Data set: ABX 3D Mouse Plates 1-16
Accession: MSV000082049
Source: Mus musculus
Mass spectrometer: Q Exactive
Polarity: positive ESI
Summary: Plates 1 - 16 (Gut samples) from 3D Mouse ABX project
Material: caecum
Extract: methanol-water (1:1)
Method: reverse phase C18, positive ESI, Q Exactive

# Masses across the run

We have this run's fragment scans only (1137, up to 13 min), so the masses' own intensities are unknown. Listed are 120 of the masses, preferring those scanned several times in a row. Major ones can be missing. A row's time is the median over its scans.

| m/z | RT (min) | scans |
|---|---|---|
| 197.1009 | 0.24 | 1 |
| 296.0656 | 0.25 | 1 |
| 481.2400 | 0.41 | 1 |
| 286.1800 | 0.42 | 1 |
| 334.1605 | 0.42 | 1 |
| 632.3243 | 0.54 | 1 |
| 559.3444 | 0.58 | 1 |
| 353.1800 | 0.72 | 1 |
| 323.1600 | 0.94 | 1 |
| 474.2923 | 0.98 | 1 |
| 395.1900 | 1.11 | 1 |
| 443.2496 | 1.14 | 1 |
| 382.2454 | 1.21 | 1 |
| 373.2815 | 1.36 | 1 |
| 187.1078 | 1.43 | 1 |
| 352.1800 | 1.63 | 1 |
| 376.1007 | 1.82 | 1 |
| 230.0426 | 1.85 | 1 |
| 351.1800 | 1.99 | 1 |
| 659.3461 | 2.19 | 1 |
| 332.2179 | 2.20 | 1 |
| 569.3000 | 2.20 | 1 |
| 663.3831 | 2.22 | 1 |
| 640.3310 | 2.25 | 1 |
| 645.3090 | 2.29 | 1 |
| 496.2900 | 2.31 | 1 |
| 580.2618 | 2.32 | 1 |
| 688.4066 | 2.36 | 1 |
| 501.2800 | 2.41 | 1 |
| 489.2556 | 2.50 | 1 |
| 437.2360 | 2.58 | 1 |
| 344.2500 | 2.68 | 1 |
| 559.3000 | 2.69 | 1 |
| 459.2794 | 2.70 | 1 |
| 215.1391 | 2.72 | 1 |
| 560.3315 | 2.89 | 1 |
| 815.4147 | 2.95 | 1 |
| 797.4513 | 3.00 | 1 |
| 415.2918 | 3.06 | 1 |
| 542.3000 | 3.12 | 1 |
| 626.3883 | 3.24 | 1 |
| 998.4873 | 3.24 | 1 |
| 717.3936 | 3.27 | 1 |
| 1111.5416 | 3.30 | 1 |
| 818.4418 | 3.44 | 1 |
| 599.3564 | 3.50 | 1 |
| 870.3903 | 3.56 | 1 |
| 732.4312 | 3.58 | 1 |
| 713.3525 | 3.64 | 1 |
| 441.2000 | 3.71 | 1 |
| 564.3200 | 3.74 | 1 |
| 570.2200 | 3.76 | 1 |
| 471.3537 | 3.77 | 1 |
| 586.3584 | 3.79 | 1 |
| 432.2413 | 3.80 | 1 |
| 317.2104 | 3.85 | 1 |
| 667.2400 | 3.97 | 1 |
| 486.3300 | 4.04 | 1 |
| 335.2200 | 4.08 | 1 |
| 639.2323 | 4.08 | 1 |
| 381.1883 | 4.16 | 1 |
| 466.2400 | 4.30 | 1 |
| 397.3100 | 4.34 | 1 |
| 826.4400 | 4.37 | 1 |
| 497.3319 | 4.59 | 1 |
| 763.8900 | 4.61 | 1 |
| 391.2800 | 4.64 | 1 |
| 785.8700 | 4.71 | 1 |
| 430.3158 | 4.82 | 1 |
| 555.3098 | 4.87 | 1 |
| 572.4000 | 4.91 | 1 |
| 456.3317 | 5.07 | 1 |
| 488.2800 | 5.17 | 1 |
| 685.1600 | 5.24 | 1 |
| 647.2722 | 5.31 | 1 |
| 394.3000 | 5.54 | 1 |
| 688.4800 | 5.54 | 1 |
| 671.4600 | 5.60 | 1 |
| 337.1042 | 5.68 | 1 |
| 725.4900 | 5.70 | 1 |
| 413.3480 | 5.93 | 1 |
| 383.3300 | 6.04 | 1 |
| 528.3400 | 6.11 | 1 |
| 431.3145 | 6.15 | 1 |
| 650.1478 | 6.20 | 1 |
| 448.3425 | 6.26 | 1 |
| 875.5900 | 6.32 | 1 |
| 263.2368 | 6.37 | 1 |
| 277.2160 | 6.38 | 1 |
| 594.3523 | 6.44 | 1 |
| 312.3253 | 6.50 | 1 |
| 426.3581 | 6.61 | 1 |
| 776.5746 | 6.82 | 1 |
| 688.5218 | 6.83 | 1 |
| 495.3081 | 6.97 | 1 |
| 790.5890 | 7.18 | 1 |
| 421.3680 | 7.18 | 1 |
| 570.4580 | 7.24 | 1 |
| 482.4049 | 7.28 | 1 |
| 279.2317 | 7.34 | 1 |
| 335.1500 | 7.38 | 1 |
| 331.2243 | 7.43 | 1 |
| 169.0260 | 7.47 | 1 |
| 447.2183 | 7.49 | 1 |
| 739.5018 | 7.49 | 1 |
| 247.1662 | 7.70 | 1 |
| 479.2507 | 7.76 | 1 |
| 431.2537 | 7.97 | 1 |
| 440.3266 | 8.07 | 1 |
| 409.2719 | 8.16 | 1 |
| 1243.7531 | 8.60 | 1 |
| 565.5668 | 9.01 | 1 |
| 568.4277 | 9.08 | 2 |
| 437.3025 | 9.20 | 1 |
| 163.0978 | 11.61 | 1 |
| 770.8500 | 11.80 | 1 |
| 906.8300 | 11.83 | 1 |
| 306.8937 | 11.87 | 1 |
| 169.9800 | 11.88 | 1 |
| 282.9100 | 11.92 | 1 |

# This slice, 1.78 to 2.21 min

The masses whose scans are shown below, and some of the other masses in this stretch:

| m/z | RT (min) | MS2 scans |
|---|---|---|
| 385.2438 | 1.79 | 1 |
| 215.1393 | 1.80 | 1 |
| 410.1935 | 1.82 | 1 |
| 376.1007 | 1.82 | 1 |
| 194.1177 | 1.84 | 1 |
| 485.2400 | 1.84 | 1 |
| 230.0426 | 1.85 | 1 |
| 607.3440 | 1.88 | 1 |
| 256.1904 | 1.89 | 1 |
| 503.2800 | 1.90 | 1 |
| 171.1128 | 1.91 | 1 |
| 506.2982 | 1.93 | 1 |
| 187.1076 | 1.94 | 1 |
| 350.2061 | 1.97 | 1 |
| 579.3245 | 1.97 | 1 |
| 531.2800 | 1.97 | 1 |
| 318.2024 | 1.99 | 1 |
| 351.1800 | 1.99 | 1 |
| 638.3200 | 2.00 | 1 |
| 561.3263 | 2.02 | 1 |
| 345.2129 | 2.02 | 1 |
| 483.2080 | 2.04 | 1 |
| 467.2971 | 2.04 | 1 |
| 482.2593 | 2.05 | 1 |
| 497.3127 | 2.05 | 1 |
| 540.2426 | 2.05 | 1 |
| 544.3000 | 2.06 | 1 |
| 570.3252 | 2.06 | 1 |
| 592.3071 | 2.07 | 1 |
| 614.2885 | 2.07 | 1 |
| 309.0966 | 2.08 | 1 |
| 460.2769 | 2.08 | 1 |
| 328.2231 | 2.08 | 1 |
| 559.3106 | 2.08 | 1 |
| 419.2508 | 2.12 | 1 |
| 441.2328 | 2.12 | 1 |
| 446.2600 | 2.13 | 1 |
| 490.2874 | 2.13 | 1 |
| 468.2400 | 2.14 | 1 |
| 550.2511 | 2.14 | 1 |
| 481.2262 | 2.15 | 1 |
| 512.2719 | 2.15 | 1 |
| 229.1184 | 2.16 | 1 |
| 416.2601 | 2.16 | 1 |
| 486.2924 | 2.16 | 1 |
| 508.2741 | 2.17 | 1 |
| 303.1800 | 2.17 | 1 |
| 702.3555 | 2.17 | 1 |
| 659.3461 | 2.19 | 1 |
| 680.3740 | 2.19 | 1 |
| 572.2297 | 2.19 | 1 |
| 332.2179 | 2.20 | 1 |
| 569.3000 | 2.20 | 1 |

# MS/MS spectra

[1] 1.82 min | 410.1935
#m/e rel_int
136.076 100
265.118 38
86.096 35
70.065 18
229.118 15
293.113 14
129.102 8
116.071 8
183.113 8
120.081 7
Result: Likely formula C19H27N3O7 ([M+H]+, ion C19H28N3O7+). (p = 0.97).
Possible structures for C19H27N3O7 [M+H]+ (probability): 0.14 Tyr-Glu-Val, CC(C)C(NC(=O)C(CCC(=O)O)NC(=O)C(N)Cc1ccc(O)cc1)C(=O)O; 0.05 Glu-Tyr-Val, CC(C)C(NC(=O)C(Cc1ccc(O)cc1)NC(=O)C(N)CCC(=O)O)C(=O)O; 0.81 none of these
Fragment ions: 70.065: C4H8N+; 86.096: C5H12N+; 116.071: C5H10NO2+; 120.081: C8H10N+; 136.076: C8H10NO+; 183.113: C9H15N2O2+; 229.118: C10H17N2O4+ loss of C9H11NO3; 265.118: C13H17N2O4+ loss of C6H11NO3; 293.113: C14H17N2O5+ loss of C5H11NO2

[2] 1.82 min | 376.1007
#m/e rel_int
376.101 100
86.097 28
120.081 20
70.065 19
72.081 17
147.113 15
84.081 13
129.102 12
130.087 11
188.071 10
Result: Small ions: 147.113 C6H15N2O2+, 130.087 C6H12NO2+, 120.081 C8H10N+, 86.097 C5H12N+, 84.081 C5H10N+, 72.081 C4H10N+, 70.065 C4H8N+. Possible markers: 120.081 (phenylalanine immonium), 86.097 (leucine or isoleucine immonium), 84.081 (lysine or pipecolate immonium). Tentative formulas, best first: C13H18N3O10+ 0.11.

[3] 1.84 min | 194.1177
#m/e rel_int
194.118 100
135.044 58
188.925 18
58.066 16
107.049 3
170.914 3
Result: Tentatively (4-carboxyphenyl)methyl-trimethylazanium, C[N+](C)(C)Cc1ccc(C(=O)O)cc1 or a related isomer (C11H16NO2, [M]+). (p = 0.52).
Possible structures for C11H16NO2 [M]+ (probability): 0.43 (4-carboxyphenyl)methyl-trimethylazanium, C[N+](C)(C)Cc1ccc(C(=O)O)cc1; 0.03 (3-carboxyphenyl)methyl-trimethylazanium, C[N+](C)(C)Cc1cccc(C(=O)O)c1; 0.54 none of these
Fragment ions: 58.066: C3H8N+ loss of C8H8O2; 107.049: C7H7O+ loss of C4H9NO; 135.044: C8H7O2+ loss of C3H9N; 194.118: precursor

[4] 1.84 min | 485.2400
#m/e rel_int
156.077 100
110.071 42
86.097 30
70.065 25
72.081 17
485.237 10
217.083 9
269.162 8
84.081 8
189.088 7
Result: Small ions: 156.077 C6H10N3O2+, 110.071 C5H8N3+, 86.097 C5H12N+, 84.081 C5H10N+, 72.081 C4H10N+, 70.065 C4H8N+. Possible markers: 110.071 (histidine immonium), 86.097 (leucine or isoleucine immonium), 70.065 (proline immonium). Tentative formulas, best first: C25H33N4O6+ 0.18.

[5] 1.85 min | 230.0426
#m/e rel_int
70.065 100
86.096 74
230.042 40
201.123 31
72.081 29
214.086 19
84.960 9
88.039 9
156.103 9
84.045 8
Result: Tentative composition C10H9NNaO4+. This ion alone may not settle the call. Much of the strong signal is not assigned to this ion.

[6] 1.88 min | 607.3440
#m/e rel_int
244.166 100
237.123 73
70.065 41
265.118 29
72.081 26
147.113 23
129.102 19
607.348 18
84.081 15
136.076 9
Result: Likely formula C29H46N6O8 ([M+H]+, ion C29H47N6O8+). (p = 0.99).
Possible structures for C29H46N6O8 [M+H]+ (probability): 0.17 CC(C)C(NC(=O)C(Cc1ccc(O)cc1)NC(=O)C(N)C(C)O)C(=O)N1CCCC1C(=O)NC(CCCCN)C(=O)O (in silico); 0.83 none of these
Fragment ions: 70.065: C4H8N+; 72.081: C4H10N+; 84.081: C5H10N+; 136.076: C8H10NO+; 147.113: C6H15N2O2+; 237.123: C12H17N2O3+; 244.166: C11H22N3O3+; 265.118: C13H17N2O4+; 607.348: precursor

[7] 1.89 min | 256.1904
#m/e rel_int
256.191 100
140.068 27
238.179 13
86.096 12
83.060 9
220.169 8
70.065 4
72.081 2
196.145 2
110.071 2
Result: Tentative composition C14H26NO3+. This scan alone may not settle the call.

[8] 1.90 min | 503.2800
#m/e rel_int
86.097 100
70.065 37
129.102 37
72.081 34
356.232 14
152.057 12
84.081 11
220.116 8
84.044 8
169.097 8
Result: Likely formula C21H38N6O8 ([M+H]+, ion C21H39N6O8+). This scan alone may not settle the call. (p = 0.79).
Possible structures for C21H38N6O8 [M+H]+ (probability): 0.16 CC(NC(=O)C(N)CCC(N)=O)C(=O)NC(C(=O)NC(CO)C(=O)NC(C(=O)O)C(C)C)C(C)C (in silico); 0.84 none of these
Fragment ions: 70.065: C4H8N+; 72.081: C4H10N+; 84.044: C4H6NO+; 84.081: C5H10N+; 86.097: C5H12N+; 152.057: C5H6N5O+; 169.097: C8H13N2O2+

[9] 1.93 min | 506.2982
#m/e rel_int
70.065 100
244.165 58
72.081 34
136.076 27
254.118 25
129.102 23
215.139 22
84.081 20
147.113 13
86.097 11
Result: Likely formula C25H39N5O6 ([M+H]+, ion C25H40N5O6+). (p = 0.76).
Possible structures for C25H39N5O6 [M+H]+ (probability): 0.07 CC(C)C(N)C(=O)NC(Cc1ccc(O)cc1)C(=O)N1CCCC1C(=O)NC(CCCCN)C(=O)O (in silico); 0.05 CC(C)C(NC(=O)C(N)Cc1ccc(O)cc1)C(=O)N1CCCC1C(=O)NC(CCCCN)C(=O)O (in silico); 0.88 none of these
Fragment ions: 70.065: C4H8N+; 72.081: C4H10N+; 84.081: C5H10N+; 86.097: C5H12N+; 136.076: C8H10NO+; 147.113: C6H15N2O2+; 215.139: C10H19N2O3+; 244.165: C11H22N3O3+; 254.118: C16H16NO2+

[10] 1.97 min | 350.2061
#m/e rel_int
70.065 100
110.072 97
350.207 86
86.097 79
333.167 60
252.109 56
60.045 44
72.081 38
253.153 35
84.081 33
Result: Likely formula C16H29N3O4 ([M+Na]+, ion C16H29N3NaO4+). (p = 0.75).
Fragment ions: 60.045: C2H6NO+; 70.065: C4H8N+; 72.081: C4H10N+; 84.081: C5H10N+; 86.097: C5H12N+; 110.072: C5H8N3+; 253.153: C11H22N2NaO3+ loss of C5H7NO; 350.207: precursor

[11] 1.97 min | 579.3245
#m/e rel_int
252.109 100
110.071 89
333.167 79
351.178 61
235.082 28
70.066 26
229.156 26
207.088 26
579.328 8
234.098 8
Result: Likely formula C26H42N8O7 ([M+H]+, ion C26H43N8O7+). (p = 0.98).
Fragment ions: 70.066: C4H8N+; 110.071: C5H8N3+; 207.088: C9H11N4O2+; 229.156: C11H21N2O3+; 351.178: C15H23N6O4+; 579.328: precursor

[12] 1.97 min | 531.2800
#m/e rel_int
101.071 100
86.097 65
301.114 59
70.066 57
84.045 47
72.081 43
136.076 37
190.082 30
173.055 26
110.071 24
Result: Small ions: 173.055 C6H9N2O4+, 110.071 C5H8N3+, 101.071 C4H9N2O+, 86.097 C5H12N+, 84.045 C4H6NO+, 72.081 C4H10N+, 70.066 C4H8N+. Possible markers: 110.071 (histidine immonium), 86.097 (leucine or isoleucine immonium), 84.045 (glutamate or glutamine fragment).

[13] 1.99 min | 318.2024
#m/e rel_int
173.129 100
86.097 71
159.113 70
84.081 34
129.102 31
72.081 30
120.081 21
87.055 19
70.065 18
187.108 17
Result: Likely formula C14H27N3O5 ([M+H]+, ion C14H28N3O5+). (p = 0.94). Likely class: Carboxylic acids and derivatives.
Possible structures for C14H27N3O5 [M+H]+ (probability): 0.20 Ser-Val-Ile, CCC(C)C(NC(=O)C(NC(=O)C(N)CO)C(C)C)C(=O)O; 0.15 Ser-Val-Leu, CC(C)CC(NC(=O)C(NC(=O)C(N)CO)C(C)C)C(=O)O; 0.07 Ser-Leu-Val, CC(C)CC(NC(=O)C(N)CO)C(=O)NC(C(=O)O)C(C)C; 0.58 none of these
Fragment ions: 70.065: C4H8N+; 72.081: C4H10N+; 84.081: C5H10N+; 86.097: C5H12N+; 87.055: C3H7N2O+; 120.081: C8H10N+; 159.113: C7H15N2O2+ loss of C7H13NO3; 173.129: C8H17N2O2+ loss of C6H11NO3; 187.108: C8H15N2O3+ loss of C6H13NO2

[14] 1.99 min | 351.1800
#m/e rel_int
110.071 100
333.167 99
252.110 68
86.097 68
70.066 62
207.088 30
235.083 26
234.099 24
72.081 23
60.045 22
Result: Small ions: 110.071 C5H8N3+, 86.097 C5H12N+, 72.081 C4H10N+, 70.066 C4H8N+, 60.045 C2H6NO+. Possible markers: 110.071 (histidine immonium), 86.097 (leucine or isoleucine immonium), 70.066 (proline immonium).

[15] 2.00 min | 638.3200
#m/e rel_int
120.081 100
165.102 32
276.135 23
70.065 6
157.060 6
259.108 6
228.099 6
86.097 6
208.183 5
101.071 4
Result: Small ions: 120.081 C8H10N+, 86.097 C5H12N+, 70.065 C4H8N+. Possible markers: 120.081 (phenylalanine immonium).

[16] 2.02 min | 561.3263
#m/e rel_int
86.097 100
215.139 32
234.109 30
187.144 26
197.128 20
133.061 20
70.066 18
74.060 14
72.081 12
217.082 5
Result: Tentative composition C24H45N6O9+. This scan alone may not settle the call. (p = 0.71).
Fragment ions: 70.066: C4H8N+; 72.081: C4H10N+; 74.060: C3H8NO+; 86.097: C5H12N+; 133.061: C4H9N2O3+; 187.144: C9H19N2O2+; 197.128: C10H17N2O2+; 215.139: C10H19N2O3+; 217.082: C8H13N2O5+; 234.109: C8H16N3O5+

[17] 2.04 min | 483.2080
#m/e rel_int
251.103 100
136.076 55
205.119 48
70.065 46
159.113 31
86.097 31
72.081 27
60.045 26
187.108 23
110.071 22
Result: Likely formula C21H30N4O9 ([M+H]+, ion C21H31N4O9+). (p = 0.98). Likely class: Polypeptides.
Possible structures for C21H30N4O9 [M+H]+ (probability): 0.22 CC(C)C(NC(=O)C(CO)NC(=O)C(Cc1ccc(O)cc1)NC(=O)C(N)CC(=O)O)C(=O)O (in silico); 0.78 none of these
Fragment ions: 60.045: C2H6NO+; 70.065: C4H8N+; 72.081: C4H10N+; 86.097: C5H12N+; 110.071: C5H8N3+; 136.076: C8H10NO+; 159.113: C7H15N2O2+; 187.108: C8H15N2O3+; 205.119: C8H17N2O4+; 251.103: C12H15N2O4+

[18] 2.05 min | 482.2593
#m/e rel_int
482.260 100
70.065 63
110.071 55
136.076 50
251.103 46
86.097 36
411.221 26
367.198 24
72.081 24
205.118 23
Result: Likely formula C20H37N5O7 ([M+Na]+, ion C20H37N5NaO7+). This ion alone may not settle the call. (p = 0.82).
Fragment ions: 70.065: C4H8N+; 72.081: C4H10N+; 86.097: C5H12N+; 110.071: C5H8N3+; 136.076: C8H10NO+; 205.118: C8H17N2O4+; 251.103: C12H15N2O4+; 367.198: C17H27N4O5+; 411.221: C17H32N4NaO6+ loss of C3H5NO; 482.260: precursor

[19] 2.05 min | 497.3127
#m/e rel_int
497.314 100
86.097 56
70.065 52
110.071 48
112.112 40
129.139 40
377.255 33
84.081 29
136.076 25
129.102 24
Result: Likely formula C28H40N4O4 ([M+H]+, ion C28H41N4O4+). This scan alone may not settle the call. (p = 0.85).
Possible structures for C28H40N4O4 [M+H]+ (probability): 0.16 O=C1CC(c2ccc(O)cc2)NCCCNCCCCN(C(=O)CCc2ccc(O)cc2)CCCN1 (in silico); 0.84 none of these
Fragment ions: 70.065: C4H8N+; 84.081: C5H10N+; 86.097: C5H12N+; 110.071: C5H8N3+; 112.112: C7H14N+; 129.139: C7H17N2+; 136.076: C8H10NO+; 377.255: C20H33N4O3+ loss of C8H8O; 497.314: precursor

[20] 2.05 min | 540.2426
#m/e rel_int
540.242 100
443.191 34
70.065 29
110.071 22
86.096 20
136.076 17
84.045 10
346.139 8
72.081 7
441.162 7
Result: Small ions: 110.071 C5H8N3+, 86.096 C5H12N+, 84.045 C4H6NO+, 72.081 C4H10N+, 70.065 C4H8N+. Possible markers: 110.071 (histidine immonium), 86.096 (leucine or isoleucine immonium), 84.045 (glutamate or glutamine fragment).

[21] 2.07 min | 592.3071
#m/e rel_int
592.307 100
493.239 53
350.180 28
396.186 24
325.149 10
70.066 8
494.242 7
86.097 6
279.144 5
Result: Tentative composition C25H43N7NaO8+. (p = 0.59).
Fragment ions: 70.066: C4H8N+; 86.097: C5H12N+; 325.149: C12H22N4NaO5+; 592.307: precursor

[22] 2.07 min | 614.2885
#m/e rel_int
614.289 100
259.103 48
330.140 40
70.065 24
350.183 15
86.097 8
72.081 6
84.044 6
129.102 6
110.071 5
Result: Small ions: 110.071 C5H8N3+, 86.097 C5H12N+, 84.044 C4H6NO+, 72.081 C4H10N+, 70.065 C4H8N+. Possible markers: 86.097 (leucine or isoleucine immonium), 70.065 (proline immonium).

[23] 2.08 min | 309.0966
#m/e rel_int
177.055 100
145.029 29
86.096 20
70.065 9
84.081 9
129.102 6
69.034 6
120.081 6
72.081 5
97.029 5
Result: Mass differences fit C5H8O4 to 177.055. Small ions: 120.081 C8H10N+, 97.029 C5H5O2+, 86.096 C5H12N+, 84.081 C5H10N+, 72.081 C4H10N+, 70.065 C4H8N+, 69.034 C4H5O+. Possible markers: 86.096 (leucine or isoleucine immonium).

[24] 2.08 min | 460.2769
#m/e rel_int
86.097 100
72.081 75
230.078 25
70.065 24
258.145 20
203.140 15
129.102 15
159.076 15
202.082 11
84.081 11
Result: Appears at about the same time as scan 18, and together they fit one molecule, C20H37N5O7, as [M+Na]+ there and [M+H]+ here. That would make the ion C20H38N5O7+.
Fragment ions: 70.065: C4H8N+; 72.081: C4H10N+; 84.081: C5H10N+; 86.097: C5H12N+; 159.076: C6H11N2O3+; 202.082: C7H12N3O4+; 203.140: C9H19N2O3+; 230.078: C8H12N3O5+; 258.145: C11H20N3O4+

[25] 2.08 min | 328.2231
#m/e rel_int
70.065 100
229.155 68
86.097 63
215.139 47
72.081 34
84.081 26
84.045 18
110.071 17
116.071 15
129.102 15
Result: Tentatively CCC(C)C(NC(=O)C1CCCN1C(=O)C(N)C(C)C)C(=O)O or a related isomer (C16H29N3O4, [M+H]+). (p = 0.52).
Possible structures for C16H29N3O4 [M+H]+ (probability): 0.32 CCC(C)C(NC(=O)C1CCCN1C(=O)C(N)C(C)C)C(=O)O; 0.21 Diprotin B, CC(C)CC(NC(=O)C1CCCN1C(=O)C(N)C(C)C)C(=O)O; 0.04 Ile-Pro-Val, CCC(C)C(N)C(=O)N1CCCC1C(=O)NC(C(=O)O)C(C)C; 0.43 none of these
Fragment ions: 70.065: C4H8N+; 72.081: C4H10N+; 84.045: C4H6NO+; 84.081: C5H10N+; 86.097: C5H12N+; 110.071: C5H8N3+; 116.071: C5H10NO2+; 215.139: C10H19N2O3+ loss of C6H11NO; 229.155: C11H21N2O3+ loss of C5H9NO

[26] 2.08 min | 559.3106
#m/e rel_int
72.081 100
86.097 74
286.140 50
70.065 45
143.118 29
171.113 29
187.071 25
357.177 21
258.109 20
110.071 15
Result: Likely formula C24H42N6O9 ([M+H]+, ion C24H43N6O9+). (p = 0.90).
Fragment ions: 70.065: C4H8N+; 72.081: C4H10N+; 86.097: C5H12N+; 110.071: C5H8N3+; 143.118: C7H15N2O+; 171.113: C8H15N2O2+; 187.071: C7H11N2O4+; 258.109: C10H16N3O5+; 286.140: C12H20N3O5+; 357.177: C15H25N4O6+

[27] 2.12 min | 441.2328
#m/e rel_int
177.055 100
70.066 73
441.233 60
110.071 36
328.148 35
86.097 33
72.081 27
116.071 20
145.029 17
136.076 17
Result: Tentative composition C20H33N4O7+. This ion alone may not settle the call. (p = 0.72).
Fragment ions: 70.066: C4H8N+; 72.081: C4H10N+; 86.097: C5H12N+; 110.071: C5H8N3+; 116.071: C5H10NO2+; 136.076: C8H10NO+; 145.029: C9H5O2+; 177.055: C10H9O3+; 441.233: precursor

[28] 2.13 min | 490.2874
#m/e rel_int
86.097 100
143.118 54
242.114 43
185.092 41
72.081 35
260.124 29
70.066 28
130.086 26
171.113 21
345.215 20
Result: Likely formula C21H39N5O8 ([M+H]+, ion C21H40N5O8+). (p = 0.89).
Fragment ions: 70.066: C4H8N+; 72.081: C4H10N+; 86.097: C5H12N+; 130.086: C6H12NO2+; 143.118: C7H15N2O+; 171.113: C8H15N2O2+; 185.092: C8H13N2O3+; 242.114: C10H16N3O4+; 260.124: C10H18N3O5+; 345.215: C15H29N4O5+ loss of C6H11NO3

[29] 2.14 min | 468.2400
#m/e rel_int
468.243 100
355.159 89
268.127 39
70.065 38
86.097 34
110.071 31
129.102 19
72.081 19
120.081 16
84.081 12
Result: Small ions: 120.081 C8H10N+, 110.071 C5H8N3+, 86.097 C5H12N+, 84.081 C5H10N+, 72.081 C4H10N+, 70.065 C4H8N+. Possible markers: 120.081 (phenylalanine immonium), 110.071 (histidine immonium), 86.097 (leucine or isoleucine immonium).

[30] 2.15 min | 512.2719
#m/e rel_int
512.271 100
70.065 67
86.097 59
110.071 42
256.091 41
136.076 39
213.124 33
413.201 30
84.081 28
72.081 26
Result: Tentative composition C21H39N5NaO8+. (p = 0.69).
Fragment ions: 70.065: C4H8N+; 72.081: C4H10N+; 84.081: C5H10N+; 86.097: C5H12N+; 110.071: C5H8N3+; 136.076: C8H10NO+; 213.124: C10H17N2O3+; 256.091: C8H15N3NaO5+; 413.201: C16H30N4NaO7+ loss of C5H9NO; 512.271: precursor

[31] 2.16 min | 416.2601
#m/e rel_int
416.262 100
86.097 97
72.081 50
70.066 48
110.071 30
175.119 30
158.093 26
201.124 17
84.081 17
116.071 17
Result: Small ions: 158.093 C6H12N3O2+, 116.071 C5H10NO2+, 110.071 C5H8N3+, 86.097 C5H12N+, 84.081 C5H10N+, 72.081 C4H10N+, 70.066 C4H8N+. Possible markers: 110.071 (histidine immonium), 86.097 (leucine or isoleucine immonium), 84.081 (lysine or pipecolate immonium).

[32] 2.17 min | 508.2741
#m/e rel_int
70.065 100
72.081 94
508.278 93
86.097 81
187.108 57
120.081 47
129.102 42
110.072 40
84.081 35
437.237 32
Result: Tentative composition C24H38N5O7+. This ion alone may not settle the call. (p = 0.72).
Fragment ions: 70.065: C4H8N+; 72.081: C4H10N+; 84.081: C5H10N+; 86.097: C5H12N+; 110.072: C5H8N3+; 120.081: C8H10N+; 187.108: C8H15N2O3+; 508.278: precursor

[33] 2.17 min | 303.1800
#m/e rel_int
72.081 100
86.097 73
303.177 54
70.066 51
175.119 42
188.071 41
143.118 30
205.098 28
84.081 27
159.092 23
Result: Small ions: 143.118 C7H15N2O+, 86.097 C5H12N+, 84.081 C5H10N+, 72.081 C4H10N+, 70.066 C4H8N+. Possible markers: 86.097 (leucine or isoleucine immonium), 84.081 (lysine or pipecolate immonium), 70.066 (proline immonium). Tentative formulas, best first: C16H23N4O2+ 0.49.

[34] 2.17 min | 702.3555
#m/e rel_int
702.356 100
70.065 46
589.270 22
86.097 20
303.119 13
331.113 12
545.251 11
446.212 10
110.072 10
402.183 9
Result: Likely formula C30H49N9O9 ([M+Na]+, ion C30H49N9NaO9+). This ion alone may not settle the call. (p = 0.79).
Fragment ions: 70.065: C4H8N+; 86.097: C5H12N+; 110.072: C5H8N3+; 702.356: precursor

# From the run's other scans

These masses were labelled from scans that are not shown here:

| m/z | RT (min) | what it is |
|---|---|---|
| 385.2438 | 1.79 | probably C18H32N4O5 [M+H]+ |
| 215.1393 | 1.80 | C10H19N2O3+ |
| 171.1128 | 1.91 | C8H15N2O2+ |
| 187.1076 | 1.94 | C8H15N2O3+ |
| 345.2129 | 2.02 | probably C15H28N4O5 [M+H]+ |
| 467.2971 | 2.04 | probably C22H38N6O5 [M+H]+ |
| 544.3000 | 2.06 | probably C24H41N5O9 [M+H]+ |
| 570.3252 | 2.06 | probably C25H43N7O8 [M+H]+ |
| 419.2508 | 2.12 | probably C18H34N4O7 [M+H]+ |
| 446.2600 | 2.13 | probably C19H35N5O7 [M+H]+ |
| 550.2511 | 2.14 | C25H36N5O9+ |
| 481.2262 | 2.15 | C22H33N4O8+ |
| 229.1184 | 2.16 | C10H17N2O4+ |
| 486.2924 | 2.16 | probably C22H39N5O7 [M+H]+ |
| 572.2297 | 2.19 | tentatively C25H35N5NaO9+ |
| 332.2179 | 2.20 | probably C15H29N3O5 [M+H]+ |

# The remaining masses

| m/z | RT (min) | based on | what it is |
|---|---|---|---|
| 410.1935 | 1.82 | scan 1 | probably C19H27N3O7 [M+H]+ |
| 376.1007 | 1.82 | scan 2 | unassigned |
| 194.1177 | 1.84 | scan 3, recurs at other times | tentatively (4-carboxyphenyl)methyl-trimethylazanium or an isomer, C11H16NO2 [M]+, usually a lab contaminant (perhaps background, or a peak's tail) |
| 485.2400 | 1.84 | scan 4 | unassigned |
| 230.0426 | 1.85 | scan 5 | tentatively C10H9NNaO4+ (the spectrum may be mixed) |
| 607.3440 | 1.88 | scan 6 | probably C29H46N6O8 [M+H]+ |
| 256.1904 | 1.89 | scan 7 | tentatively C14H26NO3+ |
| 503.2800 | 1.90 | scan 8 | probably C21H38N6O8 [M+H]+ |
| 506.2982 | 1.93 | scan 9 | probably C25H39N5O6 [M+H]+ |
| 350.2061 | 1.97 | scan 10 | probably C16H29N3O4 [M+Na]+ |
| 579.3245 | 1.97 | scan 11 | probably C26H42N8O7 [M+H]+ |
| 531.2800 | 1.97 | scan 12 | unassigned |
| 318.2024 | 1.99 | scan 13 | probably C14H27N3O5 [M+H]+ |
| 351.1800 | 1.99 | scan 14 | unassigned |
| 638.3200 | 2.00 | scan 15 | unassigned |
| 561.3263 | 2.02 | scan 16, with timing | probably [M+NH4]+ of the molecule that gives 544.3000 (C24H41N5O9) |
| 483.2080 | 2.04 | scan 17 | probably C21H30N4O9 [M+H]+ |
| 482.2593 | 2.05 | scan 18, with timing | probably [M+Na]+ of the molecule that gives 460.2769 (C20H37N5O7) |
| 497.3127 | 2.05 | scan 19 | probably C28H40N4O4 [M+H]+ |
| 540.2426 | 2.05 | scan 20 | unassigned |
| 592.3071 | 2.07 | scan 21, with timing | probably [M+Na]+ of the molecule that gives 570.3252 (C25H43N7O8) |
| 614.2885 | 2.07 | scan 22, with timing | probably [M+2Na-H]+ of the molecule that gives 570.3252 (C25H43N7O8) |
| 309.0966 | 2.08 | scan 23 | unassigned |
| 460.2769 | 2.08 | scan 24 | probably C20H37N5O7 [M+H]+ |
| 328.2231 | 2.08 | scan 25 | tentatively CCC(C)C(NC(=O)C1CCCN1C(=O)C(N)C(C)C)C(=O)O or an isomer, C16H29N3O4 [M+H]+ |
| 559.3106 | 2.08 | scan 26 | probably C24H42N6O9 [M+H]+ |
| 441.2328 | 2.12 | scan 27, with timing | tentatively C20H33N4O7+, though it may just be [M+Na]+ of the molecule that gives 419.2508 (C18H34N4O7) |
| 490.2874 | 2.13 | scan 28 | probably C21H39N5O8 [M+H]+ |
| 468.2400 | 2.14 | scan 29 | unassigned |
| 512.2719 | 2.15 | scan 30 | tentatively C21H39N5NaO8+ |
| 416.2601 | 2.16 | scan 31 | unassigned |
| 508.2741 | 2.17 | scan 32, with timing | tentatively C24H38N5O7+, though it may just be [M+Na]+ of the molecule that gives 486.2924 (C22H39N5O7) |
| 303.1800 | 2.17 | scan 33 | unassigned |
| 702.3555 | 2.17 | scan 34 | probably C30H49N9O9 [M+Na]+ |
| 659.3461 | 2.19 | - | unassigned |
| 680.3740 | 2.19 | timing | probably [M+H]+ of the molecule that gives 702.3555 (C30H49N9O9) |
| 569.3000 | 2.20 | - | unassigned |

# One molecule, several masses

- At 2.06 min, 2 masses probably come from one molecule, C24H41N5O9: 544.3000 [M+H]+ and 561.3263 [M+NH4]+.
- At 2.06 min, 3 masses probably come from one molecule, C25H43N7O8: 570.3252 [M+H]+, 592.3071 [M+Na]+ and 614.2885 [M+2Na-H]+.
- At 2.08 min, 2 masses probably come from one molecule, C20H37N5O7: 460.2769 [M+H]+ and 482.2593 [M+Na]+.
- At 2.17 min, 2 masses probably come from one molecule, C30H49N9O9: 702.3555 [M+Na]+ and 680.3740 [M+H]+.